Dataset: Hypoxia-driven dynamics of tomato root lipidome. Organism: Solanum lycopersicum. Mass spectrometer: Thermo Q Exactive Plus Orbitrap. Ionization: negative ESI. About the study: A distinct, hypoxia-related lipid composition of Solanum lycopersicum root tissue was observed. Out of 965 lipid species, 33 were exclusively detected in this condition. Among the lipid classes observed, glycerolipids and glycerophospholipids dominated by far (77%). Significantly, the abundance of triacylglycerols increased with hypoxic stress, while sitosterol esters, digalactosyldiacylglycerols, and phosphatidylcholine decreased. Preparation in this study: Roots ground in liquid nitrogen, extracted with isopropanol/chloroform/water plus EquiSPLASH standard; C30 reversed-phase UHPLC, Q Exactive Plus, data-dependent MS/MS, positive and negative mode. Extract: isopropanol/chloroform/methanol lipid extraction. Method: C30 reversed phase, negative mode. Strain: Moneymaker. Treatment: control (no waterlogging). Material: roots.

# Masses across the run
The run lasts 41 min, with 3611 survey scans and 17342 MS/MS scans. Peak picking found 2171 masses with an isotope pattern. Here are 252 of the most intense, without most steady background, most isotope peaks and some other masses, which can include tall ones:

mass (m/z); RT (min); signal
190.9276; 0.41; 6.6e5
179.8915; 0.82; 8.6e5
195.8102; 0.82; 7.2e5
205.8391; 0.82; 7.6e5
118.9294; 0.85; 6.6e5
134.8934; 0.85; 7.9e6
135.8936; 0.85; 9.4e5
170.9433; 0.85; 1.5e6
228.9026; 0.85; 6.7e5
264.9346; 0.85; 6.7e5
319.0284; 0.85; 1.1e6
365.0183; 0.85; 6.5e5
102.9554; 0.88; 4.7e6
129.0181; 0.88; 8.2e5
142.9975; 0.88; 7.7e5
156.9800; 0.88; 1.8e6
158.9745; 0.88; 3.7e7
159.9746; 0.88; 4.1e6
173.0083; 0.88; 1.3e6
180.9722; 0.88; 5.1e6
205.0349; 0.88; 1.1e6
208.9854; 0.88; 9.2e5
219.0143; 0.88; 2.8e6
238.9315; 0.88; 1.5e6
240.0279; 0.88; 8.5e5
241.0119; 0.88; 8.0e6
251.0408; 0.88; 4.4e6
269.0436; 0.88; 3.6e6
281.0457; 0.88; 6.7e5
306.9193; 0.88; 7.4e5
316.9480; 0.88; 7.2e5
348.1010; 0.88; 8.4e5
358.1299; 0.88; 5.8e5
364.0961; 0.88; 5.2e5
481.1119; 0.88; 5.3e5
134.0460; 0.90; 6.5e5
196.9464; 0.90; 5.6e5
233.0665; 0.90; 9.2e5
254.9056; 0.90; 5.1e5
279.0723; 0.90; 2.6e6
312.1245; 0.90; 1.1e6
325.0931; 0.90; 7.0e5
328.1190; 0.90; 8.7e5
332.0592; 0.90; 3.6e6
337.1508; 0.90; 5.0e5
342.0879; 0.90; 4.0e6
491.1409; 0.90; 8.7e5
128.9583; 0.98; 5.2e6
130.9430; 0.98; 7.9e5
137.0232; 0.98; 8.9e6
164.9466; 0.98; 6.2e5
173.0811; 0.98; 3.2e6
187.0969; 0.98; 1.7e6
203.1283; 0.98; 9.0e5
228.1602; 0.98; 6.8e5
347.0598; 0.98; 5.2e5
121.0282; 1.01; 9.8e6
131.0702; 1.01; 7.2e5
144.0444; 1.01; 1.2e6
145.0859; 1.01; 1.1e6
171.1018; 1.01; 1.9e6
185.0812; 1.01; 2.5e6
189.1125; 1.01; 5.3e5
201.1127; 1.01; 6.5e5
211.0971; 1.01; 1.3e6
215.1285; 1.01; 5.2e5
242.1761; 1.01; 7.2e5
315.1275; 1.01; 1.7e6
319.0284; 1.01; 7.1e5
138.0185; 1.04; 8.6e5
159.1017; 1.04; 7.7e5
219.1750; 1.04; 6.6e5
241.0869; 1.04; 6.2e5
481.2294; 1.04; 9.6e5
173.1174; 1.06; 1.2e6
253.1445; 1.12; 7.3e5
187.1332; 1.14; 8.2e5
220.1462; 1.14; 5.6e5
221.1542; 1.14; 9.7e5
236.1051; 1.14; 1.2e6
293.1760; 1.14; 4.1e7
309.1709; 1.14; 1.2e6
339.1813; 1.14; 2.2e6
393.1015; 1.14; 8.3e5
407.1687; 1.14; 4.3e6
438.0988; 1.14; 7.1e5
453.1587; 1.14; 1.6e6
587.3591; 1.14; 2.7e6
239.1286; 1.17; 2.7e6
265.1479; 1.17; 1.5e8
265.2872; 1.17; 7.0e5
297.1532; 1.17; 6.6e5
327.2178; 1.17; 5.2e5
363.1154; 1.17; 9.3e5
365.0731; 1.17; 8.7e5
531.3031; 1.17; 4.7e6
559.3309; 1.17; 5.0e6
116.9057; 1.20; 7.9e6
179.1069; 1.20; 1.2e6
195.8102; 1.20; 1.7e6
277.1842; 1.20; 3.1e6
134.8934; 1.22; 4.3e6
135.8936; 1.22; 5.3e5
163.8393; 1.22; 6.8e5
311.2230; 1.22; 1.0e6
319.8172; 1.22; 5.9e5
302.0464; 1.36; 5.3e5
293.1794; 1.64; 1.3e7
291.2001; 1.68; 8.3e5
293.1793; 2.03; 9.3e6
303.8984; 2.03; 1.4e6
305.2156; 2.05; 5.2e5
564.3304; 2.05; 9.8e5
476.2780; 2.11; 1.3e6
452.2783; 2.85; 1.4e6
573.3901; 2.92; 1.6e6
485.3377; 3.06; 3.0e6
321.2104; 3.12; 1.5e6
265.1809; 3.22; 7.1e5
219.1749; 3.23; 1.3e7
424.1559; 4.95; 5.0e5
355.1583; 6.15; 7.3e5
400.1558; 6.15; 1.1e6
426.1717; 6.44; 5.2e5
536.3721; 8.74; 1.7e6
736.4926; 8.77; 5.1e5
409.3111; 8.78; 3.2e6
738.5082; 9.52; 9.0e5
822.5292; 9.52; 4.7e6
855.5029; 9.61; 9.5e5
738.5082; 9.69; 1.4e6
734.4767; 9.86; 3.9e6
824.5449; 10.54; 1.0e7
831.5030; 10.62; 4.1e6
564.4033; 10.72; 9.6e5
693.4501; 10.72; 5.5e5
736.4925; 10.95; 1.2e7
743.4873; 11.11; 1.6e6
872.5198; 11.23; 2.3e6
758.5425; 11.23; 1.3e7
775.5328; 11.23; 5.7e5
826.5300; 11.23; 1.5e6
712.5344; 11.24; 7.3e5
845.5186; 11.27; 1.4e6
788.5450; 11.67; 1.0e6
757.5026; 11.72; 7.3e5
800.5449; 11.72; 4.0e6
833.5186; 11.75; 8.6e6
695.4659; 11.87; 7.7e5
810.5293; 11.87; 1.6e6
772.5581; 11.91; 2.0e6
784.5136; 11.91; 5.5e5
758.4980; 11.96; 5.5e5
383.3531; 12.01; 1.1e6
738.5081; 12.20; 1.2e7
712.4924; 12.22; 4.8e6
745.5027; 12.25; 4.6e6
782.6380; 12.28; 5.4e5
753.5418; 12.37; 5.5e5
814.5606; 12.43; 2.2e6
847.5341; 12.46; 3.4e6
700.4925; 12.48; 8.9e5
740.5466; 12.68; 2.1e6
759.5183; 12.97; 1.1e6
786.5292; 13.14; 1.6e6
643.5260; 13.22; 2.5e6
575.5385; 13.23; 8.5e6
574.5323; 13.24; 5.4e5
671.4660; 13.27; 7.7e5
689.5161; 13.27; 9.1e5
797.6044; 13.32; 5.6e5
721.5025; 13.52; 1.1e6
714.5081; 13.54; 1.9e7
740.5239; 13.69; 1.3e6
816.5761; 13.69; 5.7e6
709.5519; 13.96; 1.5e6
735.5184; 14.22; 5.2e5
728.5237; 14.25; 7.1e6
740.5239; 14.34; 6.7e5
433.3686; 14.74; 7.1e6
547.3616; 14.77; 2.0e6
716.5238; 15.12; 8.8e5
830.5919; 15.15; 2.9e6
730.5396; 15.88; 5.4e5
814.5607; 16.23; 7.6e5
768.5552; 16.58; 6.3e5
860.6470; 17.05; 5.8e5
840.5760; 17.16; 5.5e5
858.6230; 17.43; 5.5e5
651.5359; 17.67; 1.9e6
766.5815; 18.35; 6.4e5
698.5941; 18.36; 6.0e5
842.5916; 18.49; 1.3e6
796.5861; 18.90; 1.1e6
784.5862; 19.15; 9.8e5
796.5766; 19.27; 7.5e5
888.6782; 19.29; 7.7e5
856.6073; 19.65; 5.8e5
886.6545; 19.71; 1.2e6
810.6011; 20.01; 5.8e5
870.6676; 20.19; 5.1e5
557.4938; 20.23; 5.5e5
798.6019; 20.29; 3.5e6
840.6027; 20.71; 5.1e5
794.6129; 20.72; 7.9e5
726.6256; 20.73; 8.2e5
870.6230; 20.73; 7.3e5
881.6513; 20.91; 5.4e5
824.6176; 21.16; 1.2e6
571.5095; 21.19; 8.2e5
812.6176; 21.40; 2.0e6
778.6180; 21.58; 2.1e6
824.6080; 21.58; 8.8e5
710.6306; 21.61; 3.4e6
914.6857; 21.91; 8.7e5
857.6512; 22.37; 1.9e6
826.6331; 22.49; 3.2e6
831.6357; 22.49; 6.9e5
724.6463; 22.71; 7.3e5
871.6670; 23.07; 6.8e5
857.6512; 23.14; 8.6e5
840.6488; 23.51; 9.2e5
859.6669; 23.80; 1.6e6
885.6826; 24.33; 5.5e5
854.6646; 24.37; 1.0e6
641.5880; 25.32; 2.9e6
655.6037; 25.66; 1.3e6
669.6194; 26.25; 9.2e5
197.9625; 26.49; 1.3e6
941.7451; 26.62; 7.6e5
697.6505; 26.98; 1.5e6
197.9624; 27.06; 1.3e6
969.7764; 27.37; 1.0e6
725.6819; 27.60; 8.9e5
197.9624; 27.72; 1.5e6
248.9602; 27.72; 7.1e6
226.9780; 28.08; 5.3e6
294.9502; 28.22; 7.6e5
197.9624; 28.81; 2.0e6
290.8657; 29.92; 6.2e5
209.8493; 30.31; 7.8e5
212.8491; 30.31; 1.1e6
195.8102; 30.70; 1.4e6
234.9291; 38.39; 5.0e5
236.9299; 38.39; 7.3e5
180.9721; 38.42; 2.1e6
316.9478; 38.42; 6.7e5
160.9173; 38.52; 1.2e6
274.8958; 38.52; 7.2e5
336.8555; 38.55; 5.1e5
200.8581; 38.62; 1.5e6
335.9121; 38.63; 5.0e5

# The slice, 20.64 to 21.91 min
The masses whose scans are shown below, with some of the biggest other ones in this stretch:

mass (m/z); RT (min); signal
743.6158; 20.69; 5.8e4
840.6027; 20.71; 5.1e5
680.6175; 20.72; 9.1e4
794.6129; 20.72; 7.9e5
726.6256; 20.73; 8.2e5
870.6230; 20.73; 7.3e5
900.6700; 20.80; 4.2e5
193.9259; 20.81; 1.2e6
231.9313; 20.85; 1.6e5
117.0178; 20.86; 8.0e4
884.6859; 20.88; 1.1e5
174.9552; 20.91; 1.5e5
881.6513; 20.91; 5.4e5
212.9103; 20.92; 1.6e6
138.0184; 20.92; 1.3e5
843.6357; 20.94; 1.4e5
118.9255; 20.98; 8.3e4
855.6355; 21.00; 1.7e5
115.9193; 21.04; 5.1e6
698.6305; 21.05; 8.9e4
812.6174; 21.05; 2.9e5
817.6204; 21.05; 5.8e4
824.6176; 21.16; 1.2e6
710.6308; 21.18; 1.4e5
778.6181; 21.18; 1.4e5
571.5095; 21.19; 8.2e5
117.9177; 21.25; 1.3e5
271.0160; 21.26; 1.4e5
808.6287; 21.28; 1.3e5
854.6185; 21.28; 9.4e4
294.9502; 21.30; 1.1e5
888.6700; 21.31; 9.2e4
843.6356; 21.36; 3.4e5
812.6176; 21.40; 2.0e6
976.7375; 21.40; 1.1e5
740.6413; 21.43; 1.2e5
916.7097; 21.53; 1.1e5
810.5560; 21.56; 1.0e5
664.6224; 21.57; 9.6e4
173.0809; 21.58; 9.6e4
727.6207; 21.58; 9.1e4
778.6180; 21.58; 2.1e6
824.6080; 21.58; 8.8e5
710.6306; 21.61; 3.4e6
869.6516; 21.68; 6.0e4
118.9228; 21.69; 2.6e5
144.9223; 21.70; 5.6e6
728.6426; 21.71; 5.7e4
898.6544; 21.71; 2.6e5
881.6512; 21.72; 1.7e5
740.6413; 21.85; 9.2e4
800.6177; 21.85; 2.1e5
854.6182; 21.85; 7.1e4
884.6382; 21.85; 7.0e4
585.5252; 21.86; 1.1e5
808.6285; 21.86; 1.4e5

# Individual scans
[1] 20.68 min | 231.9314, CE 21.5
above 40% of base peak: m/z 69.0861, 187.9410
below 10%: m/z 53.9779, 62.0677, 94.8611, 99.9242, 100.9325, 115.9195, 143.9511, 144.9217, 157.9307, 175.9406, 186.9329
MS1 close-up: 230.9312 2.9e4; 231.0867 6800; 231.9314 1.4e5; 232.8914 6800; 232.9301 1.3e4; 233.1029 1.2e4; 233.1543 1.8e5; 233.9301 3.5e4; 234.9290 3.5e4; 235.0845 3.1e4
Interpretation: Reads as inorganic or metal-containing ion. Estimated probability 0.80.

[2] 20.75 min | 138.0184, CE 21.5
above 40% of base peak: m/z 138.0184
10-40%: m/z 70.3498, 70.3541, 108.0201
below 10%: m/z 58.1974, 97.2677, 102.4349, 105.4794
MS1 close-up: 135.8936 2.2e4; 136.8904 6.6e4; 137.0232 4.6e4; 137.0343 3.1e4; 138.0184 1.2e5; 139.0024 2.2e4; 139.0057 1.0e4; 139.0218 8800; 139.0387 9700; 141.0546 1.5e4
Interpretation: Reads as inorganic or metal-containing ion. This scan alone may not settle the call. Estimated probability 0.78.

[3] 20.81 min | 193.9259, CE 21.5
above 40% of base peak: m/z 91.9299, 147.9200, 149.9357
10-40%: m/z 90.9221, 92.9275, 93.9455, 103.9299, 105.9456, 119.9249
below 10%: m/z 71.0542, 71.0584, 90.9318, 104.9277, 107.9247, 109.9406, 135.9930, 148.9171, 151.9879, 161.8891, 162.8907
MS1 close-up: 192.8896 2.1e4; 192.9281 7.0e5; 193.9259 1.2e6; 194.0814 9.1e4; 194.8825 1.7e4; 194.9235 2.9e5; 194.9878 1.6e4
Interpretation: Reads as inorganic or metal-containing ion. Estimated probability 0.80.

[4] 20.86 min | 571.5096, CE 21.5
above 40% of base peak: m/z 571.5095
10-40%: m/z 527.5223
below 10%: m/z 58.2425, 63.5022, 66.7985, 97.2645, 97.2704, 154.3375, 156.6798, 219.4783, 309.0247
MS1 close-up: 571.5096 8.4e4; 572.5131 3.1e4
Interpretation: Reads as inorganic or metal-containing ion. This scan alone may not settle the call. Estimated probability 0.78.

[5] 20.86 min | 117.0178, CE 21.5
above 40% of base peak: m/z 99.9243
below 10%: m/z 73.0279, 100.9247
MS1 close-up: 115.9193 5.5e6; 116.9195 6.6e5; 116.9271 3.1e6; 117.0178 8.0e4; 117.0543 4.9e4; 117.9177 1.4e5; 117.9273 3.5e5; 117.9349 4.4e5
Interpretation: Reads as inorganic or metal-containing ion. This scan alone may not settle the call. Estimated probability 0.78. The spectrum may be mixed.

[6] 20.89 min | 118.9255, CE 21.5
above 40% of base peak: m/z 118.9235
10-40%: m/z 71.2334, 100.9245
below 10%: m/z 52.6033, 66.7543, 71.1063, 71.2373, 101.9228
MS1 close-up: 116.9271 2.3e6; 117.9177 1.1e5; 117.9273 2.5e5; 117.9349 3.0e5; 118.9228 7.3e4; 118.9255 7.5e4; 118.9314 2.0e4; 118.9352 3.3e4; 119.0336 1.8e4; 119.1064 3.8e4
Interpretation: Reads as inorganic or metal-containing ion. This scan alone may not settle the call. Estimated probability 0.78. The spectrum may be mixed.

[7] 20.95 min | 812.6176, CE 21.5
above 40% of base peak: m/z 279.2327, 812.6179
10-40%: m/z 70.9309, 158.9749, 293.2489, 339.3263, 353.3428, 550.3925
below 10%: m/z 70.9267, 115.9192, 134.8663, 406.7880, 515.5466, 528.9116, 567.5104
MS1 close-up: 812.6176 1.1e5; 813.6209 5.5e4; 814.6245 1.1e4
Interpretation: C46H87NO8P-; most likely C46H88NO8P as [M-H]-. No structure assigned. This scan alone may not settle the call. Estimated probability 0.93.
Peak formulas, by exact mass: 279.2327 C18H31O2-; 293.2489 C19H33O2-; 339.3263 C22H43O2-; 353.3428 C23H45O2-; 812.6179 precursor

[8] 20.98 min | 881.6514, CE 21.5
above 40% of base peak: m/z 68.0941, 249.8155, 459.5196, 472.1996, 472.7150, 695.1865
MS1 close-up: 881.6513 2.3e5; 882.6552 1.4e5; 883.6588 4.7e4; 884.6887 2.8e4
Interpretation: Tentative composition C54H89O9-. This scan alone may not settle the call. Much of the strong signal is not assigned to this ion.

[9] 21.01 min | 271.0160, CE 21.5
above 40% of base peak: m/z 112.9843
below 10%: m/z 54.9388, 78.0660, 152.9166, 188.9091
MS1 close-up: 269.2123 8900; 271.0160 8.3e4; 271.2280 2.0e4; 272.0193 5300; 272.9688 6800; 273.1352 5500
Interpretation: Reads as inorganic or metal-containing ion. Estimated probability 0.65.

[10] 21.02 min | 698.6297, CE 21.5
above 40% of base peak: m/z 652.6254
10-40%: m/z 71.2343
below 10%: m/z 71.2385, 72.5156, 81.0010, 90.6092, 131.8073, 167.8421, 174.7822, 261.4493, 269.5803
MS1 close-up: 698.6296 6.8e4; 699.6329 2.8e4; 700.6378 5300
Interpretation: Tentative composition C42H84NO6-. Estimated probability 0.81.
Peak formulas, by exact mass: 652.6254 C41H82NO4- (CH2O2 lost)

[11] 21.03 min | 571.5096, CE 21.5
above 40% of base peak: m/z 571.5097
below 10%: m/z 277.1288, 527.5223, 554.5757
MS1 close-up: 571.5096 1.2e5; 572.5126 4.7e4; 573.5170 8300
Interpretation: Tentative composition C38H67O3-. This scan alone may not settle the call.

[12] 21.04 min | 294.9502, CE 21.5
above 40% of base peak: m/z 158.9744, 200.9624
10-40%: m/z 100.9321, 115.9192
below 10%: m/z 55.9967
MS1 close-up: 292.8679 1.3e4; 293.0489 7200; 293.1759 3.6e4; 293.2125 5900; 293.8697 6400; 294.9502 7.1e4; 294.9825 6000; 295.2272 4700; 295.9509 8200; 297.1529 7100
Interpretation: Reads as inorganic or metal-containing ion. Estimated probability 0.80.

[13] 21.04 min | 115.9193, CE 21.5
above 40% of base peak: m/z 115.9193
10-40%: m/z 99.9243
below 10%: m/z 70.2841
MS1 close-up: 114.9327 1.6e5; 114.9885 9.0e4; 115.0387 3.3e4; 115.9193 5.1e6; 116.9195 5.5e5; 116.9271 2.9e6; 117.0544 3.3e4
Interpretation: Reads as inorganic or metal-containing ion. This scan alone may not settle the call. Estimated probability 0.78.

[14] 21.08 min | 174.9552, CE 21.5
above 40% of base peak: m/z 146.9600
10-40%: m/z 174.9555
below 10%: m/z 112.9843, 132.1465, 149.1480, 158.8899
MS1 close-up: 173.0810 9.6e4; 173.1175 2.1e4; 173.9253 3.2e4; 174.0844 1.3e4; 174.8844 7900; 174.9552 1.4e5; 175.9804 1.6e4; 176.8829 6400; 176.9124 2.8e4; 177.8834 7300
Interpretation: Tentative composition C4ClN2O4-. Estimated probability 0.50.
Chance of each structure for C4HClN2O4 [M-H]-: 13% 1-chloro-1,3-diazinane-2,4,5,6-tetrone, O=C1NC(=O)N(Cl)C(=O)C1=O; 3% O=C1NC(=O)C(=O)N(Cl)C1=O (in silico); 84% something else
Peak formulas, by exact mass: 146.9600 C3ClN2O3- (CO lost); 174.9555 precursor

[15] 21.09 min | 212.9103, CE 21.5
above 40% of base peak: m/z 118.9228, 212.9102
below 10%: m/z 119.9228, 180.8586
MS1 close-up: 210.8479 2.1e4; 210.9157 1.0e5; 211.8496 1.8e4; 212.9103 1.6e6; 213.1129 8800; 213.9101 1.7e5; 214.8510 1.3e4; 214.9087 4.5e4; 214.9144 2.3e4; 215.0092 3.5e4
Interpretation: Reads as inorganic or metal-containing ion. Estimated probability 0.80.

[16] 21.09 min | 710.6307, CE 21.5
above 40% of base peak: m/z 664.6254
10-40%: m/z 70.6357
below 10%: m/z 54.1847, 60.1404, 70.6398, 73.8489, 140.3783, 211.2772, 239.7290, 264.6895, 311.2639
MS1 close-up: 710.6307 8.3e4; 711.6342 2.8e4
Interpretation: Composition C43H84NO6-; not identified further. Estimated probability 0.96.
Peak formulas, by exact mass: 664.6254 C42H82NO4- (CH2O2 lost)

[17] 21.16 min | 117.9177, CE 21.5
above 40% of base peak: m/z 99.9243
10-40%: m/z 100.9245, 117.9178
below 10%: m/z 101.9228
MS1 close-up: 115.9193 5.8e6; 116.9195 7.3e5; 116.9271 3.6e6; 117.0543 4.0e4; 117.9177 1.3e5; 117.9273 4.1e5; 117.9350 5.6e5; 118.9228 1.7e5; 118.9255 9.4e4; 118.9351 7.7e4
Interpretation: Reads as inorganic or metal-containing ion. This scan alone may not settle the call. Estimated probability 0.78. The spectrum may be mixed.

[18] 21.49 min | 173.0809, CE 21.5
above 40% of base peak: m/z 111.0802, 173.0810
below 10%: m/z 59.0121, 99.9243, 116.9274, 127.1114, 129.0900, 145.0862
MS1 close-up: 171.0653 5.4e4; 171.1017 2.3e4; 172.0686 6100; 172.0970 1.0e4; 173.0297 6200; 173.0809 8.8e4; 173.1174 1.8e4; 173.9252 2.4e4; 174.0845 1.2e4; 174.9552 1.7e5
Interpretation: Mass differences fit CO to 145.0862, CO2 to 129.0900.

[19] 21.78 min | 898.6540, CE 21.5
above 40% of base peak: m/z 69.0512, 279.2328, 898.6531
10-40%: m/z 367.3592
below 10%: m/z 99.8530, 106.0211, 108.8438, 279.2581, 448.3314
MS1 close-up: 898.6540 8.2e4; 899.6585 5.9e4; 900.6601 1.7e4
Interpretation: Composition C50H93NO10P-; not identified further. This scan alone may not settle the call.

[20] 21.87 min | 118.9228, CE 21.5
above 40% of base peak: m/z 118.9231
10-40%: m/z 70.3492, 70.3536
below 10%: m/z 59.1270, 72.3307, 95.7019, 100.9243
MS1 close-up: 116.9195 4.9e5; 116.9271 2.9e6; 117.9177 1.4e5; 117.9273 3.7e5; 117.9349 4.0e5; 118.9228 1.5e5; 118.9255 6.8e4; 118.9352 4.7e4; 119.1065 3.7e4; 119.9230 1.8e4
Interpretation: Reads as inorganic or metal-containing ion. This scan alone may not settle the call. Estimated probability 0.78. The spectrum may be mixed.

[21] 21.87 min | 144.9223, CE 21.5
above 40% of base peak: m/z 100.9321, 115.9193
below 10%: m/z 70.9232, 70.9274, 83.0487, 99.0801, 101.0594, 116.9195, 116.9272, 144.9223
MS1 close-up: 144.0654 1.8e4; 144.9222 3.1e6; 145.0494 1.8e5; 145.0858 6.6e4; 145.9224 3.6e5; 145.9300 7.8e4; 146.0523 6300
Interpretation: Reads as inorganic or metal-containing ion. Estimated probability 0.80.

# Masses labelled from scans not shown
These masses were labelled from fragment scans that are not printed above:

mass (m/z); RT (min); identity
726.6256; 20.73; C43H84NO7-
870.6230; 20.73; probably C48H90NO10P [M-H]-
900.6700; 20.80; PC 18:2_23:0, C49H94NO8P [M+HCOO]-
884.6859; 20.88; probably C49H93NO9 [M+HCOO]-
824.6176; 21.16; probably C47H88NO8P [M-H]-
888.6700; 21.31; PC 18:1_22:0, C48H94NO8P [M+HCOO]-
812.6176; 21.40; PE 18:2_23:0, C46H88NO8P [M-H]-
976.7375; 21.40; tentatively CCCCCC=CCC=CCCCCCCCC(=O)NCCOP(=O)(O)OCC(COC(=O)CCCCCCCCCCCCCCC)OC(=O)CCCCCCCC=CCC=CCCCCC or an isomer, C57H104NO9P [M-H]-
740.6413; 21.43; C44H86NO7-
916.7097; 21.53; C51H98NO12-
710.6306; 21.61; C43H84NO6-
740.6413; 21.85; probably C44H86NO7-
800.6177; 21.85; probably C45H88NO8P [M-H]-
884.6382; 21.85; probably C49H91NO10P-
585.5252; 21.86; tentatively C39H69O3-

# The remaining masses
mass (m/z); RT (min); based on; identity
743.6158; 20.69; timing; probably [M+NO3]- of the molecule that gives 726.6256 (C42H83NO5)
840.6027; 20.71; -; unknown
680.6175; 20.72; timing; probably [M-H]- of the molecule that gives 726.6256 (C42H83NO5)
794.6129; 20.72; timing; probably [M+HCOO+HCOONa]- of the molecule that gives 726.6256 (C42H83NO5)
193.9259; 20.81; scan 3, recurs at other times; probably an inorganic or metal-containing ion (perhaps background, or a peak's tail)
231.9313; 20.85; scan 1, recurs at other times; probably an inorganic or metal-containing ion (perhaps background, or a peak's tail)
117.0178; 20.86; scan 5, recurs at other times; probably an inorganic or metal-containing ion (perhaps background, or a peak's tail)
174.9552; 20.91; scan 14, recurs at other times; tentatively C4ClN2O4- (perhaps background, or a peak's tail)
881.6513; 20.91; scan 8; tentatively C54H89O9- (the spectrum may be mixed)
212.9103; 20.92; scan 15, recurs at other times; probably an inorganic or metal-containing ion (perhaps background, or a peak's tail)
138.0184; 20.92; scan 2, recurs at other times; probably an inorganic or metal-containing ion (perhaps background, or a peak's tail)
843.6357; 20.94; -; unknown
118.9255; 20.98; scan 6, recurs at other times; probably an inorganic or metal-containing ion (perhaps background, or a peak's tail)
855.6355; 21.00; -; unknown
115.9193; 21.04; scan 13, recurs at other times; probably an inorganic or metal-containing ion (perhaps background, or a peak's tail)
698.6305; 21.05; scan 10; tentatively C42H84NO6-
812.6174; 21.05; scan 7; probably C46H88NO8P [M-H]-
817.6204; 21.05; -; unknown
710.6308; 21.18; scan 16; C43H84NO6-
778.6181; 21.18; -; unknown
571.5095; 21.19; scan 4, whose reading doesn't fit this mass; unknown
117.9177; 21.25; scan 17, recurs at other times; probably an inorganic or metal-containing ion (perhaps background, or a peak's tail)
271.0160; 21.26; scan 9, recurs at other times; probably an inorganic or metal-containing ion (perhaps background, or a peak's tail)
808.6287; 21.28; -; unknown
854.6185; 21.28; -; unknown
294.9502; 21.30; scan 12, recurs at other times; probably an inorganic or metal-containing ion (perhaps background, or a peak's tail)
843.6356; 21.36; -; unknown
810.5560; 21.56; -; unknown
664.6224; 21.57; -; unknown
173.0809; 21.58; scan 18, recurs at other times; unknown (perhaps background, or a peak's tail)
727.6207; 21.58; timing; probably [M+NO3]- of the molecule that gives 710.6306 (C42H83NO4)
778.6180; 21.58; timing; probably [M+HCOO+HCOONa]- of the molecule that gives 710.6306 (C42H83NO4)
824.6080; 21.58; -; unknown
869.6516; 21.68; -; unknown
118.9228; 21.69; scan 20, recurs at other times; probably an inorganic or metal-containing ion (perhaps background, or a peak's tail)
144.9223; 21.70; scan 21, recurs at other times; probably an inorganic or metal-containing ion (perhaps background, or a peak's tail)
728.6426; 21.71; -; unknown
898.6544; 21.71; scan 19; probably C50H93NO10P-
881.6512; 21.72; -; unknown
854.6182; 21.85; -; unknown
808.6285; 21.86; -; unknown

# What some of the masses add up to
- At 20.73 min, 4 masses probably come from one molecule, C42H83NO5: 726.6256 [M+HCOO]-, 680.6175 [M-H]-, 743.6158 [M+NO3]- and 794.6129 [M+HCOO+HCOONa]-.
- At 21.61 min, 3 masses probably come from one molecule, C42H83NO4: 710.6306 [M+HCOO]-, 727.6207 [M+NO3]- and 778.6180 [M+HCOO+HCOONa]-.